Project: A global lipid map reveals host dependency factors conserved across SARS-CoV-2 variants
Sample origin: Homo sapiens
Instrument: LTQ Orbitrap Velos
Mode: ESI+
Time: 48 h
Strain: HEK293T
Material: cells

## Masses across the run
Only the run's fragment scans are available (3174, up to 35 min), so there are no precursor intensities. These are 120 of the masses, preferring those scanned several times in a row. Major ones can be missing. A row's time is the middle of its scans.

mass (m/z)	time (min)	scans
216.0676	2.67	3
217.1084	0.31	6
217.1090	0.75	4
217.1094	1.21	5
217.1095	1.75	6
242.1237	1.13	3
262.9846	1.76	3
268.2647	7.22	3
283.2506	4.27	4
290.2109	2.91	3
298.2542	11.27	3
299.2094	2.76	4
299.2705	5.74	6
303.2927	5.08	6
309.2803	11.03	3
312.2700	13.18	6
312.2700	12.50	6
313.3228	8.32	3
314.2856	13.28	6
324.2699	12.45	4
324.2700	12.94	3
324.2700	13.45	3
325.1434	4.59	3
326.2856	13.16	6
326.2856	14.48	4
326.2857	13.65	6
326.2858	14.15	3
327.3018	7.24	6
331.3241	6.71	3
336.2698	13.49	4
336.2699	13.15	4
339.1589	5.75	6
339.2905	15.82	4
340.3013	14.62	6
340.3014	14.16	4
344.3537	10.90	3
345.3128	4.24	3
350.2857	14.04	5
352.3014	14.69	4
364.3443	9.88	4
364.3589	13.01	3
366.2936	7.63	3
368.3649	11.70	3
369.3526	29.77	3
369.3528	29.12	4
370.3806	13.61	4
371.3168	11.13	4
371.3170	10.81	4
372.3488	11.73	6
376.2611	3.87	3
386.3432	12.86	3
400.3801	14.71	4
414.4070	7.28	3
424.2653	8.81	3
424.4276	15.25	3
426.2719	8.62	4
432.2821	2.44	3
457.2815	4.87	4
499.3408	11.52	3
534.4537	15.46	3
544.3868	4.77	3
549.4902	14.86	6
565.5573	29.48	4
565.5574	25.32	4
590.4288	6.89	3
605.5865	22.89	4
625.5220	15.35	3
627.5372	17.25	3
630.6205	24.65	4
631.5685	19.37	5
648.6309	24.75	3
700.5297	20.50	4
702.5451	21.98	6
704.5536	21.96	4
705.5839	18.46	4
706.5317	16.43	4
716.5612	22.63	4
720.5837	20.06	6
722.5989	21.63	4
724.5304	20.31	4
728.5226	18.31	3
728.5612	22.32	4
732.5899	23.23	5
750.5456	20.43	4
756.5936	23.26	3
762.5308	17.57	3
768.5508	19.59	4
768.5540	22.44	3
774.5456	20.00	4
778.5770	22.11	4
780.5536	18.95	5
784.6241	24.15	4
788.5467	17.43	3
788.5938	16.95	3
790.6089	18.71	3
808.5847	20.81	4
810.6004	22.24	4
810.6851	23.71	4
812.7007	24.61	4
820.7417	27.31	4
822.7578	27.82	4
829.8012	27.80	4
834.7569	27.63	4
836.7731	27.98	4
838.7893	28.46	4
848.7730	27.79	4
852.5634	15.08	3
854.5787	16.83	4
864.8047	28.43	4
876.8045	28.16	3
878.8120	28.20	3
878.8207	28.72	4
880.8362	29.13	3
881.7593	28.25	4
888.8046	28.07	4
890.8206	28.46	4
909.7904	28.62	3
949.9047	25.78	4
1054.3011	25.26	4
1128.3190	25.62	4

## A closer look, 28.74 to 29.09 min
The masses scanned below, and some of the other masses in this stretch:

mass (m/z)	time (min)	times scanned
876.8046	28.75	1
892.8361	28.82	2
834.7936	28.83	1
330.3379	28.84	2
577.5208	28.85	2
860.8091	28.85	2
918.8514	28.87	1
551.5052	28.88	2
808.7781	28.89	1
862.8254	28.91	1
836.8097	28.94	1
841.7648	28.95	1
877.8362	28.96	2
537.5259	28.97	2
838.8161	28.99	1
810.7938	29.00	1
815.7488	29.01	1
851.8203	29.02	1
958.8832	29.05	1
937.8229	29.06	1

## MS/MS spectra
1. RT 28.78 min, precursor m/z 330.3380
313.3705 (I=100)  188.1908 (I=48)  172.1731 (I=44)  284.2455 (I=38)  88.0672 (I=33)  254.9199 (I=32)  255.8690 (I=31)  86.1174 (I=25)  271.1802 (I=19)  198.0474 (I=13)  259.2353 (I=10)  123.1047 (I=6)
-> Tentative composition C20H44NO2+. Much of the strong signal is not assigned to this ion.

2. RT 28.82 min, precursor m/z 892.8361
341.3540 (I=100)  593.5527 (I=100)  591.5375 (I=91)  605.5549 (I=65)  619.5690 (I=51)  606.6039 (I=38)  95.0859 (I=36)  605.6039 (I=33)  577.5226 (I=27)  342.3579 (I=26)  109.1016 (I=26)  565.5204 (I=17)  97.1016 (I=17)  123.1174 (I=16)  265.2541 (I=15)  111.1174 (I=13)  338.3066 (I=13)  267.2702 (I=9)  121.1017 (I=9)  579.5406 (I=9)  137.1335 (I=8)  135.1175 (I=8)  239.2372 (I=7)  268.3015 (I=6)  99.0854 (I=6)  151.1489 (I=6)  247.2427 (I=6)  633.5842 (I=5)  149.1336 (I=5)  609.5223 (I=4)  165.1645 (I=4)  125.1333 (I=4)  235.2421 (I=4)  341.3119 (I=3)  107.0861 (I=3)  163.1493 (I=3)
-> Assigned ions: 619.5690 C40H75O4+, 605.5549 C39H73O4+, 593.5527 C38H73O4+, 591.5375 C38H71O4+, 577.5226 C37H69O4+, 95.0859 C7H11+. triacylglycerol; TG 53:1; C56H106O6; [M+NH4]+. Only the total of carbons and double bonds is known.

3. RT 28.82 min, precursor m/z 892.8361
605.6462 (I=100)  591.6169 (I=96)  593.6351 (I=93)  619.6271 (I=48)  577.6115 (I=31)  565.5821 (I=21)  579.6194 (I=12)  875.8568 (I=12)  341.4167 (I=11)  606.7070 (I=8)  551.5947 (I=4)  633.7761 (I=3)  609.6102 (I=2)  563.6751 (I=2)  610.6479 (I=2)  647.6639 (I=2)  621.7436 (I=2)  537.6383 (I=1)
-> The ion is C56H110NO6+. A better scan would help confirm this.

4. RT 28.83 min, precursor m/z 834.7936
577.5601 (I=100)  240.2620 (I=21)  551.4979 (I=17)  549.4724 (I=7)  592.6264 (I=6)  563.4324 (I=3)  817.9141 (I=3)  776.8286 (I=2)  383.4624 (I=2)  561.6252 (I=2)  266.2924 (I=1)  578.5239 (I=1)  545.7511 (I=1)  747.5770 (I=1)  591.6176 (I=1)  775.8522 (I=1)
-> Tentative composition C53H104NO5+.

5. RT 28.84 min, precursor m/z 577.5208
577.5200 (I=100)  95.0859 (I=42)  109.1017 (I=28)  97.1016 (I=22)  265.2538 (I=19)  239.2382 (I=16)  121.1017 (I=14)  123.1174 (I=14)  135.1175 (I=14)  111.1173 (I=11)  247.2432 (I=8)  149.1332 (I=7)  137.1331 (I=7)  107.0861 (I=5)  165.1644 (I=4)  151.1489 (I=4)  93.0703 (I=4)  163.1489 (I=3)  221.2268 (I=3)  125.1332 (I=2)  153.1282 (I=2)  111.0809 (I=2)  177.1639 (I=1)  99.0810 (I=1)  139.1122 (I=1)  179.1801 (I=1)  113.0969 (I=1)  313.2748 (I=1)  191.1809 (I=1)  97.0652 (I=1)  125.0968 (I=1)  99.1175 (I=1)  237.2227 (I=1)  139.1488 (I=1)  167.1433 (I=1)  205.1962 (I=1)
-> The ion is C37H69O4+. Likely class: Glycerolipids.

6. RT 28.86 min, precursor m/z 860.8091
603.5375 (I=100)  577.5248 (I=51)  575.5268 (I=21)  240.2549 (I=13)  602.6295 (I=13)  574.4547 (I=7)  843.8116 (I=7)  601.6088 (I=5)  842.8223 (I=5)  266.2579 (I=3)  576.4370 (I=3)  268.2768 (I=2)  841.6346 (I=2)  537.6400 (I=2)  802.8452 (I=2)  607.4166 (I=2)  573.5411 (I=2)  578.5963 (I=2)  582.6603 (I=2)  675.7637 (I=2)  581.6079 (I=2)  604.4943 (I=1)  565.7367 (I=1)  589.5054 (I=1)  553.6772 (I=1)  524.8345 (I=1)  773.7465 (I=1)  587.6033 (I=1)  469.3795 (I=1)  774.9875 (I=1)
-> Ion C55H106NO5+, likely [M+NH4]+ of C55H102O5; structure open. Likely class: Glycerolipids.

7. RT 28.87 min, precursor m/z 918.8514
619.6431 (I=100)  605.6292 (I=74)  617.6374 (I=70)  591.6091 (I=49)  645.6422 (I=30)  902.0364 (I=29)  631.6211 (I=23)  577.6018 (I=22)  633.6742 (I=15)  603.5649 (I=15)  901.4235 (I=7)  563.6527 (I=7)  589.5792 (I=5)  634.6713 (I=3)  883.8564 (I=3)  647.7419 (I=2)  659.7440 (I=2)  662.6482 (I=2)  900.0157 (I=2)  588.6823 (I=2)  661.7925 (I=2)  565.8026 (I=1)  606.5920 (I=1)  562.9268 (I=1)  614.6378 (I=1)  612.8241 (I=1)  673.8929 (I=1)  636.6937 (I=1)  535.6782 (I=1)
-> The ion is C58H112NO6+.

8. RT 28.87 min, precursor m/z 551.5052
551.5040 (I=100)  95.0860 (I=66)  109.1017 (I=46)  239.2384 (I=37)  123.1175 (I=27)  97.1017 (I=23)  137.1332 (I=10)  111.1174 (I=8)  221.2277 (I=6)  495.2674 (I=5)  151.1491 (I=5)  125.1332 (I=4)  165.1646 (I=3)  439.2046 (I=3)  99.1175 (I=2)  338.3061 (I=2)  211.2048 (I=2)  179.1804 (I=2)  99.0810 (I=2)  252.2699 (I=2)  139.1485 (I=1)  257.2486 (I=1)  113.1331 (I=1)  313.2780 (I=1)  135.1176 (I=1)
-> The ion is C35H67O4+. Likely class: Glycerolipids.

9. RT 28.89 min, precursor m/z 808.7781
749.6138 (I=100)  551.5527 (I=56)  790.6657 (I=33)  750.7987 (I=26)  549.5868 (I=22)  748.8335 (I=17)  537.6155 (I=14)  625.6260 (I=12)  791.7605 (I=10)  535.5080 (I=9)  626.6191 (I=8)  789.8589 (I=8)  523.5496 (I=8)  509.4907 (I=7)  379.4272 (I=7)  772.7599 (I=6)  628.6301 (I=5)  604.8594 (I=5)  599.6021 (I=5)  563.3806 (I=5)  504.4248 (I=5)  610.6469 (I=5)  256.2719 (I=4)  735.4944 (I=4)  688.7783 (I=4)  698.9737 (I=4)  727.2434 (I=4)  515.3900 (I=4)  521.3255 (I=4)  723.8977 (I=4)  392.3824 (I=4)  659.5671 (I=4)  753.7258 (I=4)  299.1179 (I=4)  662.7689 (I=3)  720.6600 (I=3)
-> Tentative composition C51H102NO5+.

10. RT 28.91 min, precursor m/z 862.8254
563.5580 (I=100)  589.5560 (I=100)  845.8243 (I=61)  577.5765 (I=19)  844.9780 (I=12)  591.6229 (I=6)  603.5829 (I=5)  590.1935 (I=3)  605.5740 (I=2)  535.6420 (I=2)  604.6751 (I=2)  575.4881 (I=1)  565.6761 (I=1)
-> Tentative composition C55H108NO5+. Likely class: Glycerolipids.

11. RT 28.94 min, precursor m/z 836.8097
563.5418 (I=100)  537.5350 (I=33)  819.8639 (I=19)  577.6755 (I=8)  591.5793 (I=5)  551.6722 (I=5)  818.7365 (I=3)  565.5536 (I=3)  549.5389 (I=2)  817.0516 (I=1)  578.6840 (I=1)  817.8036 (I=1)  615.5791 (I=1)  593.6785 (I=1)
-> Tentative composition C53H106NO5+.

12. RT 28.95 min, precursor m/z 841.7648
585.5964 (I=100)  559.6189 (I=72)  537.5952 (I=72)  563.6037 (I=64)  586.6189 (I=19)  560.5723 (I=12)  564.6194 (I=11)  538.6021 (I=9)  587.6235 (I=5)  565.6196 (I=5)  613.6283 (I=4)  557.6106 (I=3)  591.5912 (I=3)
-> Tentative composition C53H102NaO5+. This ion alone may not settle the call.

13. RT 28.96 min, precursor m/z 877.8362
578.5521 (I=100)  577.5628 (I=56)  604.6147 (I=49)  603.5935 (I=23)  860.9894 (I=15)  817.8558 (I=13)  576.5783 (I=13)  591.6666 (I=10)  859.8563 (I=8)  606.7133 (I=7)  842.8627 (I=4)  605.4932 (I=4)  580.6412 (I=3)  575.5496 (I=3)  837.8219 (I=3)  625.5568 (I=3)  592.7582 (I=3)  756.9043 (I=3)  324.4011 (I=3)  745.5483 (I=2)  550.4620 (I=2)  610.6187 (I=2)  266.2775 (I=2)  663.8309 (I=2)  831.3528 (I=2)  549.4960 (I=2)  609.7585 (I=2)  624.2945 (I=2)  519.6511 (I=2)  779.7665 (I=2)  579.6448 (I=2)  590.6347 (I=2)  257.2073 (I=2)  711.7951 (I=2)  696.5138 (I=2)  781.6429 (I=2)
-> Tentative composition C55H109N2O5+.

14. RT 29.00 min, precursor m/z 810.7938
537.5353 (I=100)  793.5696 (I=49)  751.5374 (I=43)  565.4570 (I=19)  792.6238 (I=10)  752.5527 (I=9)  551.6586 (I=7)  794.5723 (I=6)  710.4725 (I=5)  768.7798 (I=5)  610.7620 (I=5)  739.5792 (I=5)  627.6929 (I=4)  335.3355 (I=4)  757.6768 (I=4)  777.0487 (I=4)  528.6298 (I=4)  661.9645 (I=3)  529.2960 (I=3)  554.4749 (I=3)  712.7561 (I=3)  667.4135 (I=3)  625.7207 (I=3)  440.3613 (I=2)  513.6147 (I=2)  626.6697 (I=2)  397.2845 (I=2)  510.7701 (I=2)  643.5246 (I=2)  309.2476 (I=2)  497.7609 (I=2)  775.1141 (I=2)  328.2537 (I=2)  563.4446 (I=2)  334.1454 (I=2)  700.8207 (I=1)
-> Tentative composition C51H104NO5+.

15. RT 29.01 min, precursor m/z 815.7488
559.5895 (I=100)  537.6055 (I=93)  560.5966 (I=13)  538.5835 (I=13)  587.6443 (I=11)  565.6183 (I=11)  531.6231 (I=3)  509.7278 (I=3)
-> Tentative composition C51H100NaO5+. This ion alone may not settle the call.

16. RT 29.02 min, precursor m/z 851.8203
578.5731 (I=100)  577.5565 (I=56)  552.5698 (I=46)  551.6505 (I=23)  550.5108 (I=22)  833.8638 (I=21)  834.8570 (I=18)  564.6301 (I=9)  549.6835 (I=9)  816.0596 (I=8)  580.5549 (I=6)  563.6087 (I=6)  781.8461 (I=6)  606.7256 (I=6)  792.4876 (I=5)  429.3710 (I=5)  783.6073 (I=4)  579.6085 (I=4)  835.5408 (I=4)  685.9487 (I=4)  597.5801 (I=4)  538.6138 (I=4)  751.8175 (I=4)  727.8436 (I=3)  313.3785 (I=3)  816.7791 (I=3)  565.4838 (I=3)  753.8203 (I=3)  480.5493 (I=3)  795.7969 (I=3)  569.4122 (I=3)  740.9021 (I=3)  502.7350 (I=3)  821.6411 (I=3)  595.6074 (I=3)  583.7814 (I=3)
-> Tentative composition C53H107N2O5+. A better scan would help confirm this.

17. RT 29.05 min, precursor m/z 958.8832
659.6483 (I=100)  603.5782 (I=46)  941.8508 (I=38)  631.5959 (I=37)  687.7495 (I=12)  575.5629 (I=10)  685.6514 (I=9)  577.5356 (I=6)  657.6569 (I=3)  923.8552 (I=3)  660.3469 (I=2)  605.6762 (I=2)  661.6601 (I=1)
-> Tentative composition C61H116NO6+.

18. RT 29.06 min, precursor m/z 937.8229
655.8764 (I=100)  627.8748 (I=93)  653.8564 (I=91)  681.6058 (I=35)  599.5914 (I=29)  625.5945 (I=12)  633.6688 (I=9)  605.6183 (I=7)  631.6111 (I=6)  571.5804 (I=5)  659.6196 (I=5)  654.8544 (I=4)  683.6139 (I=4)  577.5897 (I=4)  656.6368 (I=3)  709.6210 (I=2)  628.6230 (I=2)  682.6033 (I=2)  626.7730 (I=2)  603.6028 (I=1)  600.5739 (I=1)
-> Tentative composition C61H109O6+. A better scan would help confirm this. Much of the strong signal is not assigned to this ion.

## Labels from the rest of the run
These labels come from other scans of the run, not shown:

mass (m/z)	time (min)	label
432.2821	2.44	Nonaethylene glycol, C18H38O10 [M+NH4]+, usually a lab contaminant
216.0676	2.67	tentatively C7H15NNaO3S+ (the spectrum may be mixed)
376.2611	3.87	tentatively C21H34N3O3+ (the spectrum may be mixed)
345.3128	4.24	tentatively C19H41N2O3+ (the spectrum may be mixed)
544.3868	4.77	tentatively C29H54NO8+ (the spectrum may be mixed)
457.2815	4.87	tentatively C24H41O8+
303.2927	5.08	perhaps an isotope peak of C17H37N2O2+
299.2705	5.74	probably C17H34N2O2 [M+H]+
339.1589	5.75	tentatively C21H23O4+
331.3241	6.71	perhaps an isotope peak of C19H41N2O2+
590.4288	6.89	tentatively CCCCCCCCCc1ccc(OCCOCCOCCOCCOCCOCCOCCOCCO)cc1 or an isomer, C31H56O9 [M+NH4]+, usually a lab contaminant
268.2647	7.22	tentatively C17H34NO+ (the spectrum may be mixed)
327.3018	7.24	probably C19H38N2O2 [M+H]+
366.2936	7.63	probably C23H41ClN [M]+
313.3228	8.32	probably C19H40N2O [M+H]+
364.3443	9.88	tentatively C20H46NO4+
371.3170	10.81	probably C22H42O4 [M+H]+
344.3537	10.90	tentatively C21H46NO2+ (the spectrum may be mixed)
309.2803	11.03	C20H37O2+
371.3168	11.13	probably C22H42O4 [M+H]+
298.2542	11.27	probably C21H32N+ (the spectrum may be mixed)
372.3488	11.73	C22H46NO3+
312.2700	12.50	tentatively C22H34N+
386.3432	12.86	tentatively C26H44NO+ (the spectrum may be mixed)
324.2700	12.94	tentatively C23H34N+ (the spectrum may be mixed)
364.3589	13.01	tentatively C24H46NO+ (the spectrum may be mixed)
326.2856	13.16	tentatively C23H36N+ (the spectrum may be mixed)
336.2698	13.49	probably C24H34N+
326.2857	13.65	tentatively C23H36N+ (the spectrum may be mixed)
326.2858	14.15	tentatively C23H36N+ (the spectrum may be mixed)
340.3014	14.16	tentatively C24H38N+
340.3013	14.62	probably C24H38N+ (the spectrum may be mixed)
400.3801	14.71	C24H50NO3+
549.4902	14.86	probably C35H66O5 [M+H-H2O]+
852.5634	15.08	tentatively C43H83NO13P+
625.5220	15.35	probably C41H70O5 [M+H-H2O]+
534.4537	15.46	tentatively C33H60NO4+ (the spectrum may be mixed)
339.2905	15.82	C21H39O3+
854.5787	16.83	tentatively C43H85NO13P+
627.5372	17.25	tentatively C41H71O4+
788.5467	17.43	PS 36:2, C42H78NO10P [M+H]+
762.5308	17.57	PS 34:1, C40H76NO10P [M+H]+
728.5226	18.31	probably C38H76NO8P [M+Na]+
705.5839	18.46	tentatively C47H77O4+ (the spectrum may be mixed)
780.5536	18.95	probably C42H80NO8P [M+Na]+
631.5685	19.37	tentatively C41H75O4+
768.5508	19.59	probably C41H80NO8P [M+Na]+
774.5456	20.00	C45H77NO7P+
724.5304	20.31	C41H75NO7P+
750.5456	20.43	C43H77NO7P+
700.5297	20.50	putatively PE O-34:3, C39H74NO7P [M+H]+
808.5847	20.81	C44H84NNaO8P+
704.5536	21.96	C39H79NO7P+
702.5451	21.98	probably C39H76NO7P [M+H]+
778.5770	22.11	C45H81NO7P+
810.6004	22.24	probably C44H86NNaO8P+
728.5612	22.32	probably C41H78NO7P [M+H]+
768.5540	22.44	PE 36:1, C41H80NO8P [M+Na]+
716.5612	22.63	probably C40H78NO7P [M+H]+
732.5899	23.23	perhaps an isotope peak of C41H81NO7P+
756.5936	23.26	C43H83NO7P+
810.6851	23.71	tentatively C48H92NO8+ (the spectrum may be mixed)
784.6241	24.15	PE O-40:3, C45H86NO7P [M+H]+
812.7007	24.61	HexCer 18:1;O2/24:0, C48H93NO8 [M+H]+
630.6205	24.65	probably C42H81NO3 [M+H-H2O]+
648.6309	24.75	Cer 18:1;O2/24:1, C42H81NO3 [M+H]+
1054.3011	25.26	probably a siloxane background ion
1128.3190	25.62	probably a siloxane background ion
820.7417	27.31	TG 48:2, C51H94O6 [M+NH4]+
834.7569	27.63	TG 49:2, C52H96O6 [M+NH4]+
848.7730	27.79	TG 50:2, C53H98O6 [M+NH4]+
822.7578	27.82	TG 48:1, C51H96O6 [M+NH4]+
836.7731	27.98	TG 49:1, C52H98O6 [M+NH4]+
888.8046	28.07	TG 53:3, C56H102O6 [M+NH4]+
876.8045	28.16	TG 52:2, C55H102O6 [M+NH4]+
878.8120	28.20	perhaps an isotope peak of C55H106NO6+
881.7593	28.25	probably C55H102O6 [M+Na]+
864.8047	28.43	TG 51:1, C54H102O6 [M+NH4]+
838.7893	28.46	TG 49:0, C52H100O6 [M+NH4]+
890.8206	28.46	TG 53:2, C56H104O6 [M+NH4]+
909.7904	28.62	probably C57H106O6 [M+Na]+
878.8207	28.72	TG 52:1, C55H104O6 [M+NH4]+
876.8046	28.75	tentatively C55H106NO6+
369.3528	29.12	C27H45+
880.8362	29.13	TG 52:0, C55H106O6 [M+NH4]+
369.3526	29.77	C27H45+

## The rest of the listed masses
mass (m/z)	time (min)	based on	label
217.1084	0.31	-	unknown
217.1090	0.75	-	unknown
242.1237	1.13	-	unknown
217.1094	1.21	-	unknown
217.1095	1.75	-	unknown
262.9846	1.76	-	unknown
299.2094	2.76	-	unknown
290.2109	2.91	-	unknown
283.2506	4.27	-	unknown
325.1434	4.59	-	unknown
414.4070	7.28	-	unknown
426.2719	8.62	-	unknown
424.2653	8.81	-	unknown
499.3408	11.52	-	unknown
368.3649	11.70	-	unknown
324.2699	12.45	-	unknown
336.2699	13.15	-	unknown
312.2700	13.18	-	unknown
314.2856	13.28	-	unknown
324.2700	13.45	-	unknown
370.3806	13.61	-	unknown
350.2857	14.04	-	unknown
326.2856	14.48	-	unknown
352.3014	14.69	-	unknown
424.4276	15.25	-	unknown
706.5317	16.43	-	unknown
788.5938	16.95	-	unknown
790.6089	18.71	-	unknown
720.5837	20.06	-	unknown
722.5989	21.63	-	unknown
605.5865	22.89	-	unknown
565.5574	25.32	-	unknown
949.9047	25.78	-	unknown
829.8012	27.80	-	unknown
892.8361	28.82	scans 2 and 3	TG 53:1, C56H106O6 [M+NH4]+
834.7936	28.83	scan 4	tentatively C53H104NO5+
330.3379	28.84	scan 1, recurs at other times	tentatively C20H44NO2+ (the spectrum may be mixed) (perhaps background, or a peak's tail)
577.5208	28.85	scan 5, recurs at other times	C37H69O4+ (perhaps background, or a peak's tail)
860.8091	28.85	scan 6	probably C55H102O5 [M+NH4]+
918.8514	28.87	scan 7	probably C58H112NO6+
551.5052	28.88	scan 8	C35H67O4+
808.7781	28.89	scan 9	tentatively C51H102NO5+
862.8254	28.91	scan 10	tentatively C55H108NO5+
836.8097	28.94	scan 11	tentatively C53H106NO5+
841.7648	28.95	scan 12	tentatively C53H102NaO5+
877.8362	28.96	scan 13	tentatively C55H109N2O5+
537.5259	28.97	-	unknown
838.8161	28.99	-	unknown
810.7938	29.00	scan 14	tentatively C51H104NO5+
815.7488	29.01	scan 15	tentatively C51H100NaO5+
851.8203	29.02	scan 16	tentatively C53H107N2O5+
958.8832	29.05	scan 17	tentatively C61H116NO6+
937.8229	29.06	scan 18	tentatively C61H109O6+ (the spectrum may be mixed)
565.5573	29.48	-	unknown